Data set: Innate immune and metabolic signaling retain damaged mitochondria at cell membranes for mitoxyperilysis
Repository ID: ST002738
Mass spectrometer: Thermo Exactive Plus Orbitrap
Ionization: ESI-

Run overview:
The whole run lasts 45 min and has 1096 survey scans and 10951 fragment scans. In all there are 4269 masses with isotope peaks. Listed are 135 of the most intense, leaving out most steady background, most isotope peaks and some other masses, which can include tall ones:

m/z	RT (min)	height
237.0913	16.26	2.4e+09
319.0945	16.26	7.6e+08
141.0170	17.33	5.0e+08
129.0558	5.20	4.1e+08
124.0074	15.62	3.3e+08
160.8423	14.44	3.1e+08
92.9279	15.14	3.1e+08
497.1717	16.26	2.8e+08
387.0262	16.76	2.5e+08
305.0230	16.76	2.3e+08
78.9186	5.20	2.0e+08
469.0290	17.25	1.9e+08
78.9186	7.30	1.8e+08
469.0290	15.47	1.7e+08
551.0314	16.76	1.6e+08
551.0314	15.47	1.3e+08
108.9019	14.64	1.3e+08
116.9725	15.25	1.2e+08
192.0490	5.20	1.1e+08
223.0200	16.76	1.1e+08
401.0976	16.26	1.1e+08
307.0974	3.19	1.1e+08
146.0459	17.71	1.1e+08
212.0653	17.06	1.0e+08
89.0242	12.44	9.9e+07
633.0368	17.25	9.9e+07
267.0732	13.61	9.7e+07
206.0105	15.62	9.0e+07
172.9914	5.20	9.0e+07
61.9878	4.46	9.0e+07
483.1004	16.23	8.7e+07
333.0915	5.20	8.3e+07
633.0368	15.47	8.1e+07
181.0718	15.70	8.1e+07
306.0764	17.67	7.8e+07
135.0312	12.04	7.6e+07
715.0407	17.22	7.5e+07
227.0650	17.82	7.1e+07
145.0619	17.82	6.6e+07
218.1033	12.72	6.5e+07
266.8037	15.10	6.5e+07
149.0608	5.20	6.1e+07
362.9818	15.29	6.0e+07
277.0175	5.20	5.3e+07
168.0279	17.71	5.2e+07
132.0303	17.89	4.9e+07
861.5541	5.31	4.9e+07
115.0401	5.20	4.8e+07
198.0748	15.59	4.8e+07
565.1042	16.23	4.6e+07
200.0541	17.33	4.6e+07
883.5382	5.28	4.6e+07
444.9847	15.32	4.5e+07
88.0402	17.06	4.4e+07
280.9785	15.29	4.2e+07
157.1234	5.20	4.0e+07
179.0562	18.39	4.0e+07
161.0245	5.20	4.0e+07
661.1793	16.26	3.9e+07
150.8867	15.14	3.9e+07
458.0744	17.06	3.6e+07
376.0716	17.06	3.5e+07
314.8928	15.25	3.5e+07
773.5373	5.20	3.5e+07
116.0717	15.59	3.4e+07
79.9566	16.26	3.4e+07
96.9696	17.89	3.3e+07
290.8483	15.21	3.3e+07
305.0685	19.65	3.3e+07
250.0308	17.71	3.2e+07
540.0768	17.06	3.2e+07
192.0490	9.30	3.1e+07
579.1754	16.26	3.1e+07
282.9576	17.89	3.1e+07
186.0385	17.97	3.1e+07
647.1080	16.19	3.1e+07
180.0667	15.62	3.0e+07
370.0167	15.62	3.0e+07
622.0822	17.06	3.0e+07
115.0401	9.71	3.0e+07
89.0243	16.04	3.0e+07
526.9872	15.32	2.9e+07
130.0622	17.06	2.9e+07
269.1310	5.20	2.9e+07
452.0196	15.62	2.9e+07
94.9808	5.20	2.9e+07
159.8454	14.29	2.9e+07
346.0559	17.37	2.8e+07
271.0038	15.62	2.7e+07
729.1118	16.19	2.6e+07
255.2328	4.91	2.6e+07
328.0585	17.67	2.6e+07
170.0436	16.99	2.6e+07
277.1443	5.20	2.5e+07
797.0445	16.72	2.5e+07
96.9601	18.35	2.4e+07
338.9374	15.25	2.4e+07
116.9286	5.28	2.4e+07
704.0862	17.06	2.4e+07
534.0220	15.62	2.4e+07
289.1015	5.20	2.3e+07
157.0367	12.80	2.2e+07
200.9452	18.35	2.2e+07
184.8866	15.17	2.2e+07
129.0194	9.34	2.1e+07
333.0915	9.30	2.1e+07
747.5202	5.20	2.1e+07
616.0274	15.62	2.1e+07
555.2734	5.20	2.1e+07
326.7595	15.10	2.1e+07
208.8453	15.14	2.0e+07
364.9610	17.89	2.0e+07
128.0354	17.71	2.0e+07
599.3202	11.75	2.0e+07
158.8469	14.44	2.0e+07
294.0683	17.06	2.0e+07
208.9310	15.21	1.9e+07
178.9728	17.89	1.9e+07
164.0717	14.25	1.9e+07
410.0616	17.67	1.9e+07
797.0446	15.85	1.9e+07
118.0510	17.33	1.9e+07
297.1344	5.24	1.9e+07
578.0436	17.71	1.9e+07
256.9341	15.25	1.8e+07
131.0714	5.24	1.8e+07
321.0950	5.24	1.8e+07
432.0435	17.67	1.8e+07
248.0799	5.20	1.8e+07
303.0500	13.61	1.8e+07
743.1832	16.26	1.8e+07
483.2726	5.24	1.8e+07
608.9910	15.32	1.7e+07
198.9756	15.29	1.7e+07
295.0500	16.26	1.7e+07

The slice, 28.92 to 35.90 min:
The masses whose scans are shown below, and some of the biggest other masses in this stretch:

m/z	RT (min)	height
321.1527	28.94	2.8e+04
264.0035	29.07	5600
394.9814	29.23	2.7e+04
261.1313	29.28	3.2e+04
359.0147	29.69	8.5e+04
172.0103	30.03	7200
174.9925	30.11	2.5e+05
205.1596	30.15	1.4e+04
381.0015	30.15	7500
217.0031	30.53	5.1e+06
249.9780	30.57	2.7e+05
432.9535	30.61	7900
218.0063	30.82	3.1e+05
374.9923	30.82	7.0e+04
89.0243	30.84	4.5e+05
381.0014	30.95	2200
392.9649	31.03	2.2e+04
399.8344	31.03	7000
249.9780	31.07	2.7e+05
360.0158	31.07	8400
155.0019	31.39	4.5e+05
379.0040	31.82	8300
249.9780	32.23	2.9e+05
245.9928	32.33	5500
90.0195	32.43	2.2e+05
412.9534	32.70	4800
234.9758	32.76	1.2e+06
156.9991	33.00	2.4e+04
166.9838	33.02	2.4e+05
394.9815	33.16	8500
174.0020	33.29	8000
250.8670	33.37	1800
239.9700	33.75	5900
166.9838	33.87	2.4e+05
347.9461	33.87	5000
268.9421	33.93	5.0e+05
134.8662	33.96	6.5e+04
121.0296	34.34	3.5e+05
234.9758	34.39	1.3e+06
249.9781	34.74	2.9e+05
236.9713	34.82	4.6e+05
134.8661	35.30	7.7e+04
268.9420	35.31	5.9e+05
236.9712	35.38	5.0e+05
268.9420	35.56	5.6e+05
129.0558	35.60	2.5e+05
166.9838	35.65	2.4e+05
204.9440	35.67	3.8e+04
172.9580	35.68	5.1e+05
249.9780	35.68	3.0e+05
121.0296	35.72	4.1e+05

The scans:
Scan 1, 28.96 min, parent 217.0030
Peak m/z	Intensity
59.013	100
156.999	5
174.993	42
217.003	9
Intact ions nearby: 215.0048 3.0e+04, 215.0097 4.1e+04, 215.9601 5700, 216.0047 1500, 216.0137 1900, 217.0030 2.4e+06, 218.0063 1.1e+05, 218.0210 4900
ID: Mass differences fit C2H2O to 174.993. Low-mass fragments fit 59.013 C2H3O2-. Tentative formulas, best first: C4H11O6P2-, score 0.33.

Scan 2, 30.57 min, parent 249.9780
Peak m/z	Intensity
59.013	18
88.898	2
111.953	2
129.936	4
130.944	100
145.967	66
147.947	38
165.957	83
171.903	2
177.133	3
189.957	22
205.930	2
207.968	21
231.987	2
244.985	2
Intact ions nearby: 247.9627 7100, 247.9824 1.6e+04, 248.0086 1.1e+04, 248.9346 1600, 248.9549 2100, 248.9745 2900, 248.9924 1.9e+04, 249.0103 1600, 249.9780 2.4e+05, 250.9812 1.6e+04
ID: Likely inorganic or metal-containing ion.

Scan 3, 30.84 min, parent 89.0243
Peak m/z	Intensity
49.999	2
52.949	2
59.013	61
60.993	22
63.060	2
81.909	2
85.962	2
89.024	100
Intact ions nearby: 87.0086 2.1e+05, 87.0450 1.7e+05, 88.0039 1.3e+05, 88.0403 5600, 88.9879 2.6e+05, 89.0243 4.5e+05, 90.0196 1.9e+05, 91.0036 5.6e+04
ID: Ion formula probably C3H5O3-.
Fragment ions: 89.024 = C3H5O3- (precursor) | 60.993 = CHO3- loss of C2H4 | 59.013 = C2H3O2- loss of CH2O
Ranked candidates for C3H6O3 [M-H]-: 0.13 2-methyloxirane-2,3-diol, CC1(O)OC1O | 0.10 Methoxyacetic acid, COCC(=O)O | 0.10 3-hydroxypropionic acid, O=C(O)CCO | 0.67 not listed

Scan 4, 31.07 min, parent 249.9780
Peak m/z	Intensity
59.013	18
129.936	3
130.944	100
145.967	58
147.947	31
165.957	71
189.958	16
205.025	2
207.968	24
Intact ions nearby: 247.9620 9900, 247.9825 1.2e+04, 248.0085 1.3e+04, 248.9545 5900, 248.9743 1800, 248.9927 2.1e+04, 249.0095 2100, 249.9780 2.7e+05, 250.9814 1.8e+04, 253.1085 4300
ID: Likely inorganic or metal-containing ion.

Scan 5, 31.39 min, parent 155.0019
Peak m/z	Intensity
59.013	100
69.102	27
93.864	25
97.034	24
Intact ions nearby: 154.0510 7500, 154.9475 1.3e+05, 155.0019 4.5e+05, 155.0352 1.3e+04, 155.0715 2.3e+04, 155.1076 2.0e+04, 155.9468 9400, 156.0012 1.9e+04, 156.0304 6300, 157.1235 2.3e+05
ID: Ion formula probably C3H7O5S-.
Fragment ions: 59.013 = C2H3O2- loss of CH4O3S
Ranked candidates for C3H8O5S [M-H]-: 0.06 methyl 1,2-dihydroxyethanesulfonate, COS(=O)(=O)C(O)CO | 0.04 1,3-dihydroxypropane-1-sulfonic acid, O=S(=O)(O)C(O)CCO | 0.90 not listed

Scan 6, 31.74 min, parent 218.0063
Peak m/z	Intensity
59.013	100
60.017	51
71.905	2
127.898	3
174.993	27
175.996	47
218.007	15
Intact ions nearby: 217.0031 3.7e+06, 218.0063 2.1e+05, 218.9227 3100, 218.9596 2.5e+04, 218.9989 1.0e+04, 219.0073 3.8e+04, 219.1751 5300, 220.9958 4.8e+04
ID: Mass differences fit C2H2O to 175.996. Low-mass fragments fit 59.013 C2H3O2-.

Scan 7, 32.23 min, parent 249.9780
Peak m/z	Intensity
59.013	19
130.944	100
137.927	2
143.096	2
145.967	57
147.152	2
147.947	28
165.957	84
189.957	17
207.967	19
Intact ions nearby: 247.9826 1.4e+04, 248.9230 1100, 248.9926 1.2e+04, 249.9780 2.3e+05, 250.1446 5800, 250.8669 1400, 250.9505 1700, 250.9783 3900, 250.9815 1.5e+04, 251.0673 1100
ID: Likely inorganic or metal-containing ion.

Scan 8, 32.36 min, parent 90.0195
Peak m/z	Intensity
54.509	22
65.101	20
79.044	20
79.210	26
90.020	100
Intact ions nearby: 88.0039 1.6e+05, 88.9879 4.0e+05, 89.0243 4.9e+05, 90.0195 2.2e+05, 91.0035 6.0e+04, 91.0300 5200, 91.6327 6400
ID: Ion formula probably C2H4NO3-. This scan alone may not settle the call.

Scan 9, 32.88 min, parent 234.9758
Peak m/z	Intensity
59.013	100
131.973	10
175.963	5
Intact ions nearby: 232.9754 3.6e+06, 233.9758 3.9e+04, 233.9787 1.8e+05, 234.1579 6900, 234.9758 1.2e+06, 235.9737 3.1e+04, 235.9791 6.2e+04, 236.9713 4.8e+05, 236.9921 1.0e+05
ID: Low-mass fragments fit 59.013 C2H3O2-. Tentative formulas, best first: C6H4ClN2O6-, score 0.28.

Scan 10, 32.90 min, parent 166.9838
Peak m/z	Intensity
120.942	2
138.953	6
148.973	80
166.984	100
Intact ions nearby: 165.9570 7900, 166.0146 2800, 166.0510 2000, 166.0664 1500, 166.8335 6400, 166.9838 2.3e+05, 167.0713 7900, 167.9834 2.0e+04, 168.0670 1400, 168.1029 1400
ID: Reads as iron adduct ion (FeC3H11O2S-).

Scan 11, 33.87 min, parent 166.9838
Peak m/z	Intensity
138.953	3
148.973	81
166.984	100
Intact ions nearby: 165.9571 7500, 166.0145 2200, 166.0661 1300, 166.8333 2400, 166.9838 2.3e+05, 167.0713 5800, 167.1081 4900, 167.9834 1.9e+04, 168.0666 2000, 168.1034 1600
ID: Likely inorganic or metal-containing ion. This scan alone may not settle the call.

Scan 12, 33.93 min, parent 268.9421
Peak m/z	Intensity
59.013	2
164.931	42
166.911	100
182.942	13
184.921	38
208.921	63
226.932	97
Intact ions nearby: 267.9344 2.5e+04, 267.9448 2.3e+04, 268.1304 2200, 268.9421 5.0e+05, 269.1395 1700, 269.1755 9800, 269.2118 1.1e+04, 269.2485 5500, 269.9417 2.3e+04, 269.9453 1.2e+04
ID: Likely inorganic or metal-containing ion.

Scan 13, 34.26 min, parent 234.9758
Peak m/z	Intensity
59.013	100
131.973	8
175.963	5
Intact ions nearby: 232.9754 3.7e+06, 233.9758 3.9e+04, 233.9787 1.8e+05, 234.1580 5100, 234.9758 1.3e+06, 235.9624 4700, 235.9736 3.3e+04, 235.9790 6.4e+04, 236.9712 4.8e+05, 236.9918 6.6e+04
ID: Low-mass fragments fit 59.013 C2H3O2-. Tentative formulas, best first: C6H4ClN2O6-, score 0.21.

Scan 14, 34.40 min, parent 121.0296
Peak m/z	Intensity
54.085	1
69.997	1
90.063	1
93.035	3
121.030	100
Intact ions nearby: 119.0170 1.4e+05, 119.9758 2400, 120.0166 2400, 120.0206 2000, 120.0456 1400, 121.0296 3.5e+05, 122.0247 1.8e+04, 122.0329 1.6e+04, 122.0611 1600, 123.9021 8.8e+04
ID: Ion C7H5O2-, likely [M-H]- of C7H6O2; structure open.

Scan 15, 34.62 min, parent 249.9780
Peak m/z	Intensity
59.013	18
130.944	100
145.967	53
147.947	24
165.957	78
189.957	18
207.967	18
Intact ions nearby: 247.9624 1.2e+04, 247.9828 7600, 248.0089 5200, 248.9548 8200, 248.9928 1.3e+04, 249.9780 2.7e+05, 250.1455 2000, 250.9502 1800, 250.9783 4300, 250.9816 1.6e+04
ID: Likely inorganic or metal-containing ion.

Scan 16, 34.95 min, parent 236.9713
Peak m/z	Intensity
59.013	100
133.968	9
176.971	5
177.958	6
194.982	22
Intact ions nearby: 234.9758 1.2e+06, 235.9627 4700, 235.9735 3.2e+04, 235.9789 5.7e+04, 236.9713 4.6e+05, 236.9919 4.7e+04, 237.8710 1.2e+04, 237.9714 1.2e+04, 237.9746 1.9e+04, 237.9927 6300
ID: Low-mass fragments fit 59.013 C2H3O2-. Tentative formulas, best first: C6H5O8S-, score 0.75. The first would be C6H6O8S as [M-H]-.

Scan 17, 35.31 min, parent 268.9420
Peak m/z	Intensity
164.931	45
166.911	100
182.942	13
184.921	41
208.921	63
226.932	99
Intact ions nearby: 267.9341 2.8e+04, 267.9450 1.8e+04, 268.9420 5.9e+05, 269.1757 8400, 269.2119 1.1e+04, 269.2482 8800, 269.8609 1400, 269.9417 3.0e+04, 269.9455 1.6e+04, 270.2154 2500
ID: Likely inorganic or metal-containing ion.

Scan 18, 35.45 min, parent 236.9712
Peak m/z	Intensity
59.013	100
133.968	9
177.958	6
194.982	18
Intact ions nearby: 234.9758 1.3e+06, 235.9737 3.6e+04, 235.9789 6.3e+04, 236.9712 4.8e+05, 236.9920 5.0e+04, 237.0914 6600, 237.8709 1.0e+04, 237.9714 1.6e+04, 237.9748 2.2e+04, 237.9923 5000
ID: Low-mass fragments fit 59.013 C2H3O2-. Tentative formulas, best first: C6H5O8S-, score 0.82. The first would be C6H6O8S as [M-H]-.

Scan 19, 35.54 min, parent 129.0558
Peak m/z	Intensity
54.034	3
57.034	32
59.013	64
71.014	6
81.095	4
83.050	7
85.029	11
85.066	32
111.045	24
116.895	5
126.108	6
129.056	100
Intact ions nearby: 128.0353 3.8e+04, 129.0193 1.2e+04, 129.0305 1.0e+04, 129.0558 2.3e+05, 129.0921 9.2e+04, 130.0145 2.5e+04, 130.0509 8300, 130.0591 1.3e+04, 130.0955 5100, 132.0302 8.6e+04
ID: Composition C6H9O3-; not identified further.
Fragment ions: 129.056 = C6H9O3- (precursor) | 111.045 = C6H7O2- loss of H2O | 85.066 = C5H9O- loss of CO2 | 85.029 = C4H5O2- loss of C2H4O | 83.050 = C5H7O- loss of CH2O2 | 71.014 = C3H3O2- loss of C3H6O | 59.013 = C2H3O2- loss of C4H6O | 57.034 = C3H5O- loss of C3H4O2

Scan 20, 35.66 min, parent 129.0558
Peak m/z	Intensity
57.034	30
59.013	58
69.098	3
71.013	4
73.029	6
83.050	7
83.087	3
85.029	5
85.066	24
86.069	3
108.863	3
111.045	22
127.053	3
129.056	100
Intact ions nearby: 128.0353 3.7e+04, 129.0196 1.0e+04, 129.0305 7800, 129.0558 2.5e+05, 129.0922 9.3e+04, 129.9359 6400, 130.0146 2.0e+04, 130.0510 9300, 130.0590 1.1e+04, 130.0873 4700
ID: Composition C6H9O3-; not identified further.
Fragment ions: 111.045 = C6H7O2- loss of H2O | 85.066 = C5H9O- loss of CO2 | 85.029 = C4H5O2- loss of C2H4O | 83.050 = C5H7O- loss of CH2O2 | 73.029 = C3H5O2- loss of C3H4O | 71.013 = C3H3O2- loss of C3H6O | 59.013 = C2H3O2- loss of C4H6O | 57.034 = C3H5O- loss of C3H4O2

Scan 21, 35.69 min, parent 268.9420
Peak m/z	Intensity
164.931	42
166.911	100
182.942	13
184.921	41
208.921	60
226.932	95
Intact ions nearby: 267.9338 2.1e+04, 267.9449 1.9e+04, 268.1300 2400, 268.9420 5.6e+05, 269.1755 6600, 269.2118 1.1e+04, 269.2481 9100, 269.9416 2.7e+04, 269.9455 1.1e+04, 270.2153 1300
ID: Likely inorganic or metal-containing ion.

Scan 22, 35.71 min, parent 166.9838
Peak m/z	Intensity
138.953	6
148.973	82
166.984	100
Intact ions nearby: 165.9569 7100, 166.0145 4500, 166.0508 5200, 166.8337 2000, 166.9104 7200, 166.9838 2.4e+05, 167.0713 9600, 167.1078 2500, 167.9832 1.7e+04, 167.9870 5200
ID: Reads as iron adduct ion (FeC3H11O2S-).

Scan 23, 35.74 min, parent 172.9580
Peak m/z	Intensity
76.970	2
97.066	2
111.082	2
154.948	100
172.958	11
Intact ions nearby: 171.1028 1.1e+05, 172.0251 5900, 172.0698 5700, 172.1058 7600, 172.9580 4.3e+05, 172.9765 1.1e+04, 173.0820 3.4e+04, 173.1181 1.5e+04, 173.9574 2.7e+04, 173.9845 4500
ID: Likely inorganic or metal-containing ion.

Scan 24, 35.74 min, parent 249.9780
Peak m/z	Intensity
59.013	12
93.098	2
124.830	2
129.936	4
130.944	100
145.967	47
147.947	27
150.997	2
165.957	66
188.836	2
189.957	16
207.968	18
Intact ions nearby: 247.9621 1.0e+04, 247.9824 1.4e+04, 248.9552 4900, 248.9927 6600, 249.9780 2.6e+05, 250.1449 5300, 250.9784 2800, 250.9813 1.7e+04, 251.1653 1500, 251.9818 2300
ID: Likely inorganic or metal-containing ion.

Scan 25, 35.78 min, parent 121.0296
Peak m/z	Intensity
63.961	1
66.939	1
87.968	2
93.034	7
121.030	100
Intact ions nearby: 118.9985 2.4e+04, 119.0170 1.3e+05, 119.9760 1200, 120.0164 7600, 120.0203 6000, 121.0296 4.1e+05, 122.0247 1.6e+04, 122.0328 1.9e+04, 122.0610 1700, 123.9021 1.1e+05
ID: Ion C7H5O2-, likely [M-H]- of C7H6O2; structure open.
Fragment ions: 121.030 = C7H5O2- (precursor) | 93.034 = C6H5O- loss of CO
Ranked candidates for C7H6O2 [M-H]-: 0.34 3-Hydroxybenzaldehyde, O=Cc1cccc(O)c1 | 0.04 2-Hydroxybenzaldehyde, O=Cc1ccccc1O | 0.62 not listed

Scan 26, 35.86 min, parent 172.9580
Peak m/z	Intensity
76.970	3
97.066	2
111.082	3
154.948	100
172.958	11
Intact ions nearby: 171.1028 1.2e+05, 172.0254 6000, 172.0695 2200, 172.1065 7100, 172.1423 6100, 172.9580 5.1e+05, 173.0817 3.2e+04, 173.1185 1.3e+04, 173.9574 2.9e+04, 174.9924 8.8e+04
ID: Likely inorganic or metal-containing ion.

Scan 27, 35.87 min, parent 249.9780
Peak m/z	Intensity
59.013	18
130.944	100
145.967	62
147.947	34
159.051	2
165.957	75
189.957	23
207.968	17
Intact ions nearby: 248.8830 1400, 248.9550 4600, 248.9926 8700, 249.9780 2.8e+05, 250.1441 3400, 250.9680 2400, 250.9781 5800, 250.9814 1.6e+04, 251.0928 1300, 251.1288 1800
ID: Likely inorganic or metal-containing ion.

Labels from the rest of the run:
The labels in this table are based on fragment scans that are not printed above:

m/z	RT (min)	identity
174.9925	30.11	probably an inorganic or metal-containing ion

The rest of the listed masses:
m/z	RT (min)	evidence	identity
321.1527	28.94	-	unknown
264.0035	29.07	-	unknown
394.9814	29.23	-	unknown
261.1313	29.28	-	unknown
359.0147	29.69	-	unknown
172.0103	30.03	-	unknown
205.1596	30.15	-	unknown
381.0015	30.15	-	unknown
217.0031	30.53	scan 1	unknown
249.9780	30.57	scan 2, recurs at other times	probably an inorganic or metal-containing ion (perhaps background, or a peak's tail)
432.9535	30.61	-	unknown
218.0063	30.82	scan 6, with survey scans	probably an isotope peak of 217.0031
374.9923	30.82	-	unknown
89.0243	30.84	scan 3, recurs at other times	tentatively C3H5O3- (perhaps background, or a peak's tail)
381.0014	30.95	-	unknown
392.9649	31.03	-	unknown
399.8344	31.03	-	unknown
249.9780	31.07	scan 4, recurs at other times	probably an inorganic or metal-containing ion (perhaps background, or a peak's tail)
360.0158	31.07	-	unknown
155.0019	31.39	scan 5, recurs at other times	tentatively C3H7O5S- (perhaps background, or a peak's tail)
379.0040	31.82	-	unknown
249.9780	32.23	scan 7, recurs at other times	probably an inorganic or metal-containing ion (perhaps background, or a peak's tail)
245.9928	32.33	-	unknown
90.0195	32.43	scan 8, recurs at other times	tentatively C2H4NO3- (perhaps background, or a peak's tail)
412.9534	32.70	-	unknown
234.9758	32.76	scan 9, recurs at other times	unknown (perhaps background, or a peak's tail)
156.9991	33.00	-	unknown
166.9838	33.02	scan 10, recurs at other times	probably an iron adduct ion (perhaps background, or a peak's tail)
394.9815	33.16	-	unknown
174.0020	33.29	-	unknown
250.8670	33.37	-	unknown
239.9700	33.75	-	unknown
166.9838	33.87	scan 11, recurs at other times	probably an inorganic or metal-containing ion (perhaps background, or a peak's tail)
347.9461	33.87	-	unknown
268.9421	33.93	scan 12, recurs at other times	probably an inorganic or metal-containing ion (perhaps background, or a peak's tail)
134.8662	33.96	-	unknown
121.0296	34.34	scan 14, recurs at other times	probably C7H6O2 [M-H]- (perhaps background, or a peak's tail)
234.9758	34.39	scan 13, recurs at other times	unknown (perhaps background, or a peak's tail)
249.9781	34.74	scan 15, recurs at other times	probably an inorganic or metal-containing ion (perhaps background, or a peak's tail)
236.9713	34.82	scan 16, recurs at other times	unknown (perhaps background, or a peak's tail)
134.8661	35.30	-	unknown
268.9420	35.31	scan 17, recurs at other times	probably an inorganic or metal-containing ion (perhaps background, or a peak's tail)
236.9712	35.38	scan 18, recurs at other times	unknown (perhaps background, or a peak's tail)
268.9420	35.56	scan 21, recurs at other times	probably an inorganic or metal-containing ion (perhaps background, or a peak's tail)
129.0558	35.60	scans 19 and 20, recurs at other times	C6H9O3- (perhaps background, or a peak's tail)
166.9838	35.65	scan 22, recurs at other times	probably an iron adduct ion (perhaps background, or a peak's tail)
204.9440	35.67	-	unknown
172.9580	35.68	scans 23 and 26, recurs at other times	probably an inorganic or metal-containing ion (perhaps background, or a peak's tail)
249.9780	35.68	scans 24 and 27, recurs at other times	probably an inorganic or metal-containing ion (perhaps background, or a peak's tail)
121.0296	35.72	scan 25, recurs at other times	probably C7H6O2 [M-H]- (perhaps background, or a peak's tail)